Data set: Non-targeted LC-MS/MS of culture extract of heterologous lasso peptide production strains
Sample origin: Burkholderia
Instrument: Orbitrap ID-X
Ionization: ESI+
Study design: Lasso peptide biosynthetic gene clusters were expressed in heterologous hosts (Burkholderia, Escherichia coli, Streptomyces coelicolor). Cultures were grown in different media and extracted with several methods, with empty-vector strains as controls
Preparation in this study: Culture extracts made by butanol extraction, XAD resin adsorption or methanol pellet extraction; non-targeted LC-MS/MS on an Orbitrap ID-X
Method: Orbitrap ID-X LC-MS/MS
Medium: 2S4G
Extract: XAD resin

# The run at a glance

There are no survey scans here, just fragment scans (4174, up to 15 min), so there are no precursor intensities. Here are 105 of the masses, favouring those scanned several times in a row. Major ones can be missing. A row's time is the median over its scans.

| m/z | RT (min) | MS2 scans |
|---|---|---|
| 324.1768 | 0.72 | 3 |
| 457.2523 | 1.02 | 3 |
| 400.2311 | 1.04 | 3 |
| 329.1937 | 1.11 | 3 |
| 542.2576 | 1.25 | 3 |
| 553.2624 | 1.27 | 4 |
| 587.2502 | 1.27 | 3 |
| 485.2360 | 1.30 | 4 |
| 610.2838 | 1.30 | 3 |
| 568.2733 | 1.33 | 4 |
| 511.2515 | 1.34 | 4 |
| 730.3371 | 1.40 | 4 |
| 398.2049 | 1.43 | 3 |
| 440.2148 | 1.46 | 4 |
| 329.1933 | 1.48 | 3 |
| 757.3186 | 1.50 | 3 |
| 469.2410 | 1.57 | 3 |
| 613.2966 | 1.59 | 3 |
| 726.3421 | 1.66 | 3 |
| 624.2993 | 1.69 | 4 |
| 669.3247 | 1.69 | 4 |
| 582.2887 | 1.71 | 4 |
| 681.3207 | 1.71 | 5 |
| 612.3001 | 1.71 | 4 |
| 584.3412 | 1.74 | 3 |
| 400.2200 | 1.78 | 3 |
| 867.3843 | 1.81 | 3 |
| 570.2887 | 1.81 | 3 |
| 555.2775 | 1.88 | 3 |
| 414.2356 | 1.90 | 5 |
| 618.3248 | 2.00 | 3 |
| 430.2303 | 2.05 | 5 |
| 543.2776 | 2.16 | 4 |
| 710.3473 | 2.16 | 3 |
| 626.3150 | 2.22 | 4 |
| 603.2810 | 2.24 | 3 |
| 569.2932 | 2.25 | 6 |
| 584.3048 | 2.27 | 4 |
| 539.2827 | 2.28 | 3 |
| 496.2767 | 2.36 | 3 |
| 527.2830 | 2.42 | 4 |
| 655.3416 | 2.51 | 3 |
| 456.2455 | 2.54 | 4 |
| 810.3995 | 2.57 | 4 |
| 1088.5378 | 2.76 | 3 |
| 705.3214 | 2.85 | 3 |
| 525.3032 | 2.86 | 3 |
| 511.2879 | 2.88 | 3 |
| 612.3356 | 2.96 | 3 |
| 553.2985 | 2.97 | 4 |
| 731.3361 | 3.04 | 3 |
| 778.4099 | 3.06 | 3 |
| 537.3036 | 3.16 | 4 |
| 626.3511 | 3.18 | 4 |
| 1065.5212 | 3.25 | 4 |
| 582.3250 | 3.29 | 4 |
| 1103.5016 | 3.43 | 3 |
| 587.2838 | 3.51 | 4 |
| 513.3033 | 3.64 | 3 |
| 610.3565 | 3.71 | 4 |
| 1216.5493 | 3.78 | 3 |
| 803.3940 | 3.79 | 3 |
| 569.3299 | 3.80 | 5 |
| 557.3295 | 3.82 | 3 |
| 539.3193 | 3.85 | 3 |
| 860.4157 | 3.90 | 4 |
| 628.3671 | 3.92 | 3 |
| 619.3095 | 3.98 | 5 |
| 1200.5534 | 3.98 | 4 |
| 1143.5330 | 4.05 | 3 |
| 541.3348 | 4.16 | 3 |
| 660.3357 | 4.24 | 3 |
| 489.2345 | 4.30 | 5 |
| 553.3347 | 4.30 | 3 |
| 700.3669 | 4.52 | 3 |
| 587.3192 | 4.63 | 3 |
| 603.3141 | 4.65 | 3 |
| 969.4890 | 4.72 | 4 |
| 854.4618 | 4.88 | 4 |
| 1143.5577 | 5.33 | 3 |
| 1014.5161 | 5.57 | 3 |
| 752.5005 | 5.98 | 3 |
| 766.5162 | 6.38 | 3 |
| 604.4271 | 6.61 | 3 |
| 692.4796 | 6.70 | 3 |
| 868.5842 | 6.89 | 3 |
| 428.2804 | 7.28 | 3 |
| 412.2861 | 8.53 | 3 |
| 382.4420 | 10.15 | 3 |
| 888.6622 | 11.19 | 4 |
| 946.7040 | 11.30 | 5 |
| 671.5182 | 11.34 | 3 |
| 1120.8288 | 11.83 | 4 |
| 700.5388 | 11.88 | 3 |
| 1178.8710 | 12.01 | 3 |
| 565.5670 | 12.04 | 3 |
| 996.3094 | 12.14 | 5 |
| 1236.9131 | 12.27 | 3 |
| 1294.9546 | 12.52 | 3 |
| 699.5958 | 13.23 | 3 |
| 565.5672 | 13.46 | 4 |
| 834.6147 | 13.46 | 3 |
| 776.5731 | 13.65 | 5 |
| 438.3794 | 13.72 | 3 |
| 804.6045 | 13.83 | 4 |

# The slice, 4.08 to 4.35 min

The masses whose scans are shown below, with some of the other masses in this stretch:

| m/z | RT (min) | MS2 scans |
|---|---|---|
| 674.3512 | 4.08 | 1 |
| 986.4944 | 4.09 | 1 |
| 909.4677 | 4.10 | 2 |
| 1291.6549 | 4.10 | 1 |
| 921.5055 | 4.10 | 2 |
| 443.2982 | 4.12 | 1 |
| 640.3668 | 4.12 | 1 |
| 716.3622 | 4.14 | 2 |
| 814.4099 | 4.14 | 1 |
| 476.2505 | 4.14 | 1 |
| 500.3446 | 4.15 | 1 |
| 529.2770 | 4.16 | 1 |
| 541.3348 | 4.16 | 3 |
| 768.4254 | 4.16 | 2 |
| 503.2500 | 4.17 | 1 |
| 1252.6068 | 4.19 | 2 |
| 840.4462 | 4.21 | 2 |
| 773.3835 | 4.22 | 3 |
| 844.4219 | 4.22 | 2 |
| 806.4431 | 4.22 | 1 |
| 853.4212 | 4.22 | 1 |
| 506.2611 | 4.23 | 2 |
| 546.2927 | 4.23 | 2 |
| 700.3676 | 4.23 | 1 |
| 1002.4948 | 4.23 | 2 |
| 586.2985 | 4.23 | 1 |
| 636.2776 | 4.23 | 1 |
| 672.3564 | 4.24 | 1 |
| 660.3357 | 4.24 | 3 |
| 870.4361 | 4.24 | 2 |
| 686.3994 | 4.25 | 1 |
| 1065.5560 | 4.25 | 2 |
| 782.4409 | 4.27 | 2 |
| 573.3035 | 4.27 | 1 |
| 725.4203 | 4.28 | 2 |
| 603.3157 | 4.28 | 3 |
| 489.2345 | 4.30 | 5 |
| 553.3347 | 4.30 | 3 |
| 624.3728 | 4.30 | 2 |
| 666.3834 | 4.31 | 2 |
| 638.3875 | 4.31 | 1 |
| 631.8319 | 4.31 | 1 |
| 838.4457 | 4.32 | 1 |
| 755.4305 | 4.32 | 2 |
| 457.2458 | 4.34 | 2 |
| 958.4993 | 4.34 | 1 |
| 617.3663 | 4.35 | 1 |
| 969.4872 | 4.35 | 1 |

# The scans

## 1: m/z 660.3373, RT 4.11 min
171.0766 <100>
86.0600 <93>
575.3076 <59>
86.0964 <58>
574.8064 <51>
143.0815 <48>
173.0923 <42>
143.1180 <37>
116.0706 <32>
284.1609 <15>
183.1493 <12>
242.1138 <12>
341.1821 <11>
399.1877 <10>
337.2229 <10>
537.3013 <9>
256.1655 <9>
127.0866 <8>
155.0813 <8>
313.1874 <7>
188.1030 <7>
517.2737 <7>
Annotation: Tentative composition C31H46N7O9+. Another ion of the same compound would help confirm this. (p = 0.68).
Peak formulas, by exact mass:
  86.0600: C4H8NO+
  86.0964: C5H12N+
  116.0706: C5H10NO2+
  143.0815: C6H11N2O2+
  143.1180: C7H15N2O+
  171.0766: C7H11N2O3+
  173.0923: C7H13N2O3+
  183.1493: C10H19N2O+
  188.1030: C7H14N3O3+
  242.1138: C10H16N3O4+
  256.1655: C12H22N3O3+
  313.1874: C14H25N4O4+
  399.1877: C17H27N4O7+
  537.3013: C25H41N6O7+
  575.3076: C29H43N4O8+ (loss of C2H3N3O)

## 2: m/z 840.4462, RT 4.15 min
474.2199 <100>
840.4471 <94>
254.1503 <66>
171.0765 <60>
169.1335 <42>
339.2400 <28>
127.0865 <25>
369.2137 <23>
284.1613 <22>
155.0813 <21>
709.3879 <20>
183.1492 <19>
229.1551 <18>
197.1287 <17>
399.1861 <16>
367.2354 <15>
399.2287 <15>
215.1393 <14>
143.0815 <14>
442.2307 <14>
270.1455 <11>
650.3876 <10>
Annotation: By mass alone: 171.0765 C7H11N2O3+, 169.1335 C9H17N2O+, 143.0815 C6H11N2O2+. No confident formula. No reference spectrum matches.

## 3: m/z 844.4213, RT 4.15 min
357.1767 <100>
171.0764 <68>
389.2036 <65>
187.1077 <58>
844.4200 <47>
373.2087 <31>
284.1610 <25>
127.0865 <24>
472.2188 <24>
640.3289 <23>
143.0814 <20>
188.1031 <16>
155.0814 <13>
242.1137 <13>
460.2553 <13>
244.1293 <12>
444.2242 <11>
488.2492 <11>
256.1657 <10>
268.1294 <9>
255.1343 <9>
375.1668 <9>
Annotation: By mass alone: 171.0764 C7H11N2O3+, 143.0814 C6H11N2O2+. No confident formula. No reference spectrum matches.

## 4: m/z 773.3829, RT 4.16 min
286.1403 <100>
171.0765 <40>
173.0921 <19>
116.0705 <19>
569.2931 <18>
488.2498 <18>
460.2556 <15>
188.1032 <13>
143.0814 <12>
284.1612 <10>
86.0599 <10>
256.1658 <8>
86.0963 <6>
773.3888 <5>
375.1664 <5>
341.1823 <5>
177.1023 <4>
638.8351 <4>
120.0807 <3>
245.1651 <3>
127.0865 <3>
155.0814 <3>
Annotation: C36H53N8O11+; most likely C36H52N8O11 as [M+H]+. No structure assigned. (p = 0.92).
Peak formulas, by exact mass:
  86.0599: C4H8NO+
  86.0963: C5H12N+
  116.0705: C5H10NO2+
  143.0814: C6H11N2O2+
  171.0765: C7H11N2O3+
  173.0921: C7H13N2O3+
  177.1023: C10H13N2O+
  188.1032: C7H14N3O3+
  256.1658: C12H22N3O3+
  569.2931: C25H41N6O9+
  773.3888: C36H53N8O11+ (precursor)

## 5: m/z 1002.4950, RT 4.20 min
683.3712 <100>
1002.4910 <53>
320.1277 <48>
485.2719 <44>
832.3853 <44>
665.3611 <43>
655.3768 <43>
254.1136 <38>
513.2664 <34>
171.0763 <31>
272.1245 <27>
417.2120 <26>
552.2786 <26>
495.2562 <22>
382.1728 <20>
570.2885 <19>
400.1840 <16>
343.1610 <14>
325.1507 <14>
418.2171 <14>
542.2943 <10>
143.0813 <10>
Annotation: Tentative composition C42H72N11O15S+. (p = 0.51).
Peak formulas, by exact mass:
  143.0813: C6H11N2O2+
  171.0763: C7H11N2O3+
  1002.4910: C42H72N11O15S+ (precursor)

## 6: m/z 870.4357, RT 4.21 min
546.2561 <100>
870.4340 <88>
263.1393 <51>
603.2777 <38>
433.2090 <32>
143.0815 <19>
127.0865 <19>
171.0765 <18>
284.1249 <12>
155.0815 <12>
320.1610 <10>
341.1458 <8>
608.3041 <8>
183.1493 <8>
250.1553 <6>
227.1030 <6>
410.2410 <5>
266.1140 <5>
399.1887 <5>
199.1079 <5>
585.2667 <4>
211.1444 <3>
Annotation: By mass alone: 171.0765 C7H11N2O3+, 143.0815 C6H11N2O2+. No confident formula. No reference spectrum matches.

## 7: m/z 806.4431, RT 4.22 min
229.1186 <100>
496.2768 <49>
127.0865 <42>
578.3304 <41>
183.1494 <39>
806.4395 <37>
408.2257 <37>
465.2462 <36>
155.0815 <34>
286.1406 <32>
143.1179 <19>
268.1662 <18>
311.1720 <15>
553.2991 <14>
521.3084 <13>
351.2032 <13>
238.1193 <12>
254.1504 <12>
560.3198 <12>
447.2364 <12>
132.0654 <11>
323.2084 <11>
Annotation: By mass alone: 143.1179 C7H15N2O+, 132.0654 C5H10NO3+. No confident formula. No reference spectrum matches.

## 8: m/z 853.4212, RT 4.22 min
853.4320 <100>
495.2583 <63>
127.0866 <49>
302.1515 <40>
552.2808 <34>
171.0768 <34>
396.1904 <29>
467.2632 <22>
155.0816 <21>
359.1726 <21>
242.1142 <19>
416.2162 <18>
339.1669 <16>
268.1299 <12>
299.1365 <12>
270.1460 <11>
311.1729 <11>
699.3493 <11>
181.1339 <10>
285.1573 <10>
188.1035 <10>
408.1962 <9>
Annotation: Tentative composition C40H57N10O11+. Another ion of the same compound would help confirm this. (p = 0.74).
Peak formulas, by exact mass:
  171.0768: C7H11N2O3+
  181.1339: C10H17N2O+
  188.1035: C7H14N3O3+
  285.1573: C13H17N8+
  299.1365: C13H15N8O+
  302.1515: C18H22O4+•
  416.2162: C18H26N9O3+

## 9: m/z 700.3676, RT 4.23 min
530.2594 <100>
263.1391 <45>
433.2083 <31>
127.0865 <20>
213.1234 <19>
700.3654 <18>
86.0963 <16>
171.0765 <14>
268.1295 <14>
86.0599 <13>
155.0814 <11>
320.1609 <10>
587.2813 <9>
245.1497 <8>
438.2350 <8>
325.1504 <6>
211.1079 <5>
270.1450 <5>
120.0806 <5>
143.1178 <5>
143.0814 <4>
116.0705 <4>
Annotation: Tentative composition C34H50N7O9+. (p = 0.59).
Peak formulas, by exact mass:
  86.0599: C4H8NO+
  86.0963: C5H12N+
  120.0806: C8H10N+
  143.0814: C6H11N2O2+
  143.1178: C7H15N2O+
  171.0765: C7H11N2O3+
  211.1079: C10H15N2O3+
  213.1234: C10H17N2O3+
  245.1497: C11H21N2O4+
  263.1391: C14H19N2O3+
  270.1450: C12H20N3O4+
  433.2083: C21H29N4O6+
  438.2350: C20H32N5O6+
  587.2813: C28H39N6O8+
  700.3654: C34H50N7O9+ (precursor)

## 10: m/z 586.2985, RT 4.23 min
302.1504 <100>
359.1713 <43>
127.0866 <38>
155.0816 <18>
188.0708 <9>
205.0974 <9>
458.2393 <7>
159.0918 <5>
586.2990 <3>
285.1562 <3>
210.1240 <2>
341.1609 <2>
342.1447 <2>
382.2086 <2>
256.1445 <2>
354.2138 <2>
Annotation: C28H40N7O7+; most likely C28H39N7O7 as [M+H]+. No structure assigned. (p = 0.98). Class: Polypeptides.
Peak formulas, by exact mass:
  159.0918: C10H11N2+
  188.0708: C11H10NO2+
  205.0974: C11H13N2O2+
  302.1504: C16H20N3O3+
  359.1713: C18H23N4O4+
  458.2393: C23H32N5O5+
  586.2990: C28H40N7O7+ (precursor)

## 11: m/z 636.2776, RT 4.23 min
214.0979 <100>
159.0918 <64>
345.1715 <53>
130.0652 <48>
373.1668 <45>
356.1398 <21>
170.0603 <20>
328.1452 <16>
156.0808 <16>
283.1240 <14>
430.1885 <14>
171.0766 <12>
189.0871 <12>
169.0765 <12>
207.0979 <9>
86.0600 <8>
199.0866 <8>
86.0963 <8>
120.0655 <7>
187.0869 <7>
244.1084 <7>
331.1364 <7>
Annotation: C31H38N7O8+; most likely C31H37N7O8 as [M+H]+. No structure assigned. (p = 1.00).
Peak formulas, by exact mass:
  86.0600: C4H8NO+
  86.0963: C5H12N+
  120.0655: C4H10NO3+
  130.0652: C9H8N+
  156.0808: C11H10N+
  159.0918: C10H11N2+
  169.0765: C11H9N2+
  170.0603: C11H8NO+
  171.0766: C7H11N2O3+
  187.0869: C11H11N2O+
  189.0871: C7H13N2O4+
  199.0866: C12H11N2O+
  207.0979: C7H15N2O5+
  214.0979: C12H12N3O+
  244.1084: C13H14N3O2+
  331.1364: C11H19N6O6+
  356.1398: C22H18N3O2+
  373.1668: C22H21N4O2+
  430.1885: C24H24N5O3+
Ranked candidates for C31H37N7O8 [M+H]+:
  CC(O)C(NC(=O)C(CO)NC(=O)CNC(=O)C(Cc1c[nH]c2ccccc12)NC(=O)C(N)Cc1c[nH]c2ccccc12)C(=O)O (in silico): 0.19
  something else: 0.81

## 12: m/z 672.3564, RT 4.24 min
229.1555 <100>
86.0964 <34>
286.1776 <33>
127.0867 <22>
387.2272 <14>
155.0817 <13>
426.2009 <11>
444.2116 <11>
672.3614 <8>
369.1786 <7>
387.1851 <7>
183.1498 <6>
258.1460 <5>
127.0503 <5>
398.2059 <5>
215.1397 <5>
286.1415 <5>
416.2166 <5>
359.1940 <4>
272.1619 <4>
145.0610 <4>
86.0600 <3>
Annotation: By mass alone: 86.0964 C5H12N+. No confident formula. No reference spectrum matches.

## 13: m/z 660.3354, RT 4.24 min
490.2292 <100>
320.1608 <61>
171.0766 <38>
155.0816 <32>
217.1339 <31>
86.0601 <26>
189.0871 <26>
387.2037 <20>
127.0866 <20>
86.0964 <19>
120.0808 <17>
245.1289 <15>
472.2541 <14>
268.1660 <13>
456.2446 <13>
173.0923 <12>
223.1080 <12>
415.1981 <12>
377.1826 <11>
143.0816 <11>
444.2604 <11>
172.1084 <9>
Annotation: C31H46N7O9+; most likely C31H45N7O9 as [M+H]+. No structure assigned. (p = 0.85).
Peak formulas, by exact mass:
  86.0601: C4H8NO+
  86.0964: C5H12N+
  120.0808: C8H10N+
  143.0816: C6H11N2O2+
  171.0766: C7H11N2O3+
  172.1084: C7H14N3O2+
  173.0923: C7H13N2O3+
  189.0871: C7H13N2O4+
  217.1339: C13H17N2O+
  223.1080: C11H15N2O3+
  245.1289: C14H17N2O2+
  268.1660: C13H22N3O3+
  377.1826: C18H25N4O5+
  387.2037: C20H27N4O4+
  456.2446: C20H34N5O7+
  490.2292: C23H32N5O7+

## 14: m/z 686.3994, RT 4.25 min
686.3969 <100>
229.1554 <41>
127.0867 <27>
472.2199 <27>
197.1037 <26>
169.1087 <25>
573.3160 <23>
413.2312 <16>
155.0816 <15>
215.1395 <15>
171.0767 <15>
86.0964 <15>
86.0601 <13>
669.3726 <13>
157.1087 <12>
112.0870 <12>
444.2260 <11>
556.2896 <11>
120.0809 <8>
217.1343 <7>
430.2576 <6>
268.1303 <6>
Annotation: Tentatively CCC(C)C(NC(=O)C1CCCN1C(=O)C(Cc1ccccc1)NC(=O)C1CCCN1C(=O)CNC(=O)C(N)CCCNC(=N)N)C(=O)O or a related isomer (C33H51N9O7, [M+H]+). (p = 0.51). Class: Polypeptides.
Peak formulas, by exact mass:
  86.0601: C4H8NO+
  86.0964: C5H12N+
  112.0870: C5H10N3+
  120.0809: C8H10N+
  157.1087: C6H13N4O+
  169.1087: C7H13N4O+
  171.0767: C7H11N2O3+
  197.1037: C8H13N4O2+
  215.1395: C10H19N2O3+
  217.1343: C13H17N2O+
  229.1554: C11H21N2O3+
  472.2199: C23H30N5O6+
  573.3160: C27H41N8O6+
  669.3726: C33H49N8O7+ (loss of NH3)
  686.3969: C33H52N9O7+ (precursor)
Ranked candidates for C33H51N9O7 [M+H]+:
  CCC(C)C(NC(=O)C1CCCN1C(=O)C(Cc1ccccc1)NC(=O)C1CCCN1C(=O)CNC(=O)C(N)CCCNC(=N)N)C(=O)O: 0.36
  something else: 0.64

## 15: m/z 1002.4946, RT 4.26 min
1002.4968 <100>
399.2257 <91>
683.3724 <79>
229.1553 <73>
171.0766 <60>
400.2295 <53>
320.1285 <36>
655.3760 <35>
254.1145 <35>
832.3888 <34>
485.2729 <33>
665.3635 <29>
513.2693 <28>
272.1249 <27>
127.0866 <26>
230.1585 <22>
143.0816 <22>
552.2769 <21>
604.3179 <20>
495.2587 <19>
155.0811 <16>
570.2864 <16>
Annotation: By mass alone: 171.0766 C7H11N2O3+, 143.0816 C6H11N2O2+. No confident formula. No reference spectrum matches.

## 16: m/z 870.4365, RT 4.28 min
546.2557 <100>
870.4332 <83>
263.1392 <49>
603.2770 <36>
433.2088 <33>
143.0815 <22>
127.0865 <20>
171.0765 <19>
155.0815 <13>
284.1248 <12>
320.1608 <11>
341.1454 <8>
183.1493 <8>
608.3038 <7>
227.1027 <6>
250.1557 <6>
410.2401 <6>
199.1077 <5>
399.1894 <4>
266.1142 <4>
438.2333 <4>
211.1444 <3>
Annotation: By mass alone: 171.0765 C7H11N2O3+, 143.0815 C6H11N2O2+. No confident formula. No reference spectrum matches.

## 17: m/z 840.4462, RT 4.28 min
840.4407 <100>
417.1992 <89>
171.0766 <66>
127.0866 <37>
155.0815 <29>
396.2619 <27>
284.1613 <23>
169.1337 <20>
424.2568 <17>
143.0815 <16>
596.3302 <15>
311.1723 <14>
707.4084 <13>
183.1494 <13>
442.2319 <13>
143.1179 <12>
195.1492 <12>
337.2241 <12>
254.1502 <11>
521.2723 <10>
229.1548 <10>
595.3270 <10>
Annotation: By mass alone: 171.0766 C7H11N2O3+, 169.1337 C9H17N2O+, 143.1179 C7H15N2O+, 143.0815 C6H11N2O2+. No confident formula. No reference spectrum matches.

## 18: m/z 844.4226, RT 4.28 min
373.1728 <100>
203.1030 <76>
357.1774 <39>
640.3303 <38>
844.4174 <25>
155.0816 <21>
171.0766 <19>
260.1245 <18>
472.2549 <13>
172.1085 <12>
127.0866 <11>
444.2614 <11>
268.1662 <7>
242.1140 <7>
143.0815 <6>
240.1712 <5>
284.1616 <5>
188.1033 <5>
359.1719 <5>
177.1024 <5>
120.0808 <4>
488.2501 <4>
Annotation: Tentative composition C39H58N9O12+. (p = 0.53).
Peak formulas, by exact mass:
  143.0815: C6H11N2O2+
  171.0766: C7H11N2O3+
  172.1085: C7H14N3O2+
  177.1024: C10H13N2O+
  188.1033: C7H14N3O3+
  203.1030: C8H15N2O4+
  240.1712: C12H22N3O2+
  268.1662: C13H22N3O3+
  640.3303: C28H46N7O10+
  844.4174: C39H58N9O12+ (precursor)

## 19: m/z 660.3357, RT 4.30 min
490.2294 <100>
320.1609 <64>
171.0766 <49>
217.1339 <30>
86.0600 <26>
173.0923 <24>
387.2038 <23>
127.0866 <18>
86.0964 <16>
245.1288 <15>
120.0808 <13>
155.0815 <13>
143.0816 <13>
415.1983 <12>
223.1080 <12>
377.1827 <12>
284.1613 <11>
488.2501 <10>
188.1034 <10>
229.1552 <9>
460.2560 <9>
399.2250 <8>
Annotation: C31H46N7O9+; most likely C31H45N7O9 as [M+H]+. No structure assigned. (p = 0.85).
Peak formulas, by exact mass:
  86.0600: C4H8NO+
  86.0964: C5H12N+
  120.0808: C8H10N+
  143.0816: C6H11N2O2+
  171.0766: C7H11N2O3+
  173.0923: C7H13N2O3+
  188.1034: C7H14N3O3+
  217.1339: C13H17N2O+
  223.1080: C11H15N2O3+
  229.1552: C11H21N2O3+
  245.1288: C14H17N2O2+
  377.1827: C18H25N4O5+
  387.2038: C20H27N4O4+
  399.2250: C18H31N4O6+
  488.2501: C24H34N5O6+
  490.2294: C23H32N5O7+

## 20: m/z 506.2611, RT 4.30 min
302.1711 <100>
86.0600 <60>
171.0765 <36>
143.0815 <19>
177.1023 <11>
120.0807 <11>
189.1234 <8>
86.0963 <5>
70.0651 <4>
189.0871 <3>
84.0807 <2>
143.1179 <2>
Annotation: C24H36N5O7+; most likely C24H35N5O7 as [M+H]+. No structure assigned. (p = 0.99). Class: Carboxylic acids and derivatives.
Peak formulas, by exact mass:
  70.0651: C4H8N+
  86.0600: C4H8NO+
  86.0963: C5H12N+
  120.0807: C8H10N+
  143.0815: C6H11N2O2+
  171.0765: C7H11N2O3+
  177.1023: C10H13N2O+
  189.1234: C8H17N2O3+
  302.1711: C13H24N3O5+

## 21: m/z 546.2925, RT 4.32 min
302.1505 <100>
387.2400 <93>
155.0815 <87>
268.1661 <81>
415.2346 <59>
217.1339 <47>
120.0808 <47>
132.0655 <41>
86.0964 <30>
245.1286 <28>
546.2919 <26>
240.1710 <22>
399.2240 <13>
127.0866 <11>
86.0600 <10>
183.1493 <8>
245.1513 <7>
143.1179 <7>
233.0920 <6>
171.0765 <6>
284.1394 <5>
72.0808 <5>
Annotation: C27H40N5O7+; most likely C27H39N5O7 as [M+H]+. No structure assigned. (p = 0.97).
Peak formulas, by exact mass:
  72.0808: C4H10N+
  86.0600: C4H8NO+
  86.0964: C5H12N+
  120.0808: C8H10N+
  132.0655: C5H10NO3+
  143.1179: C7H15N2O+
  171.0765: C7H11N2O3+
  183.1493: C10H19N2O+
  217.1339: C13H17N2O+
  233.0920: C12H13N2O3+
  240.1710: C12H22N3O2+
  245.1286: C14H17N2O2+
  268.1661: C13H22N3O3+
  284.1394: C16H18N3O2+
  302.1505: C16H20N3O3+
  387.2400: C21H31N4O3+
  399.2240: C18H31N4O6+
  415.2346: C22H31N4O4+
  546.2919: C27H40N5O7+ (precursor)

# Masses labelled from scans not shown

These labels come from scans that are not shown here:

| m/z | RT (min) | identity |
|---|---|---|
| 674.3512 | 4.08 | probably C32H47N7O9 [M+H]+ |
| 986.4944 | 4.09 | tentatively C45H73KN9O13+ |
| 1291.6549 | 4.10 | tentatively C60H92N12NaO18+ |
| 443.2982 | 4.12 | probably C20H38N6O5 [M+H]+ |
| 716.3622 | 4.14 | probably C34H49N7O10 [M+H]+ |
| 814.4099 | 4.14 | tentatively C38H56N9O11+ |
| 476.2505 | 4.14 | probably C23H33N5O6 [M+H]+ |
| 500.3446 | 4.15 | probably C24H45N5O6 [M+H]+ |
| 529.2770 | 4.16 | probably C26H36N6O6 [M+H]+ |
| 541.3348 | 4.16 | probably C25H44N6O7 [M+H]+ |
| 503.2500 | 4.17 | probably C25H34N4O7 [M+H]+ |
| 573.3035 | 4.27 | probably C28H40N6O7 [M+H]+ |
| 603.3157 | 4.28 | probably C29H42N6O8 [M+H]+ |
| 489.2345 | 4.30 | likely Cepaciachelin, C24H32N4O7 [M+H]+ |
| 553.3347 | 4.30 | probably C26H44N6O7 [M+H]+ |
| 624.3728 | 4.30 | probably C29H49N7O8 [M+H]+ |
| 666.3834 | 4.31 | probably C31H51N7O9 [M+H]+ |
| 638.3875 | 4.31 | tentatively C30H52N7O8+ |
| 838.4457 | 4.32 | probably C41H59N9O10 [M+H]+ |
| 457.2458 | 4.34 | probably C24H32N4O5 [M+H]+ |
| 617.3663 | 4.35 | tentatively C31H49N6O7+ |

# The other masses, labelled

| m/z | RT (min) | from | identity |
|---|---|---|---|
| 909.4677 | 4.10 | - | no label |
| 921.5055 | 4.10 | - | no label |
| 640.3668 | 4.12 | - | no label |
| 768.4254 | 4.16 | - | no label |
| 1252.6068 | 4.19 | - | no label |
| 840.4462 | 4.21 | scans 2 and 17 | no label |
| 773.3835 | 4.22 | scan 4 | probably C36H52N8O11 [M+H]+ |
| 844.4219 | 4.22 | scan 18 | tentatively C39H58N9O12+ |
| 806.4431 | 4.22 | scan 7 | no label |
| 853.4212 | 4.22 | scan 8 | tentatively C40H57N10O11+ |
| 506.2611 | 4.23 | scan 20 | probably C24H35N5O7 [M+H]+ |
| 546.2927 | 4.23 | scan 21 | probably C27H39N5O7 [M+H]+ |
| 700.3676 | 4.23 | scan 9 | tentatively C34H50N7O9+ |
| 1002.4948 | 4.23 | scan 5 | tentatively C42H72N11O15S+ |
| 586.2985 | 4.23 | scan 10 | probably C28H39N7O7 [M+H]+ |
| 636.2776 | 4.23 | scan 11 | probably C31H37N7O8 [M+H]+ |
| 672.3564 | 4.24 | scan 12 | no label |
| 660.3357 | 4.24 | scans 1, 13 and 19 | probably C31H45N7O9 [M+H]+ |
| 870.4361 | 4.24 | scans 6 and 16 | no label |
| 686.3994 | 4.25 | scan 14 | tentatively CCC(C)C(NC(=O)C1CCCN1C(=O)C(Cc1ccccc1)NC(=O)C1CCCN1C(=O)CNC(=O)C(N)CCCNC(=N)N)C(=O)O or an isomer, C33H51N9O7 [M+H]+ |
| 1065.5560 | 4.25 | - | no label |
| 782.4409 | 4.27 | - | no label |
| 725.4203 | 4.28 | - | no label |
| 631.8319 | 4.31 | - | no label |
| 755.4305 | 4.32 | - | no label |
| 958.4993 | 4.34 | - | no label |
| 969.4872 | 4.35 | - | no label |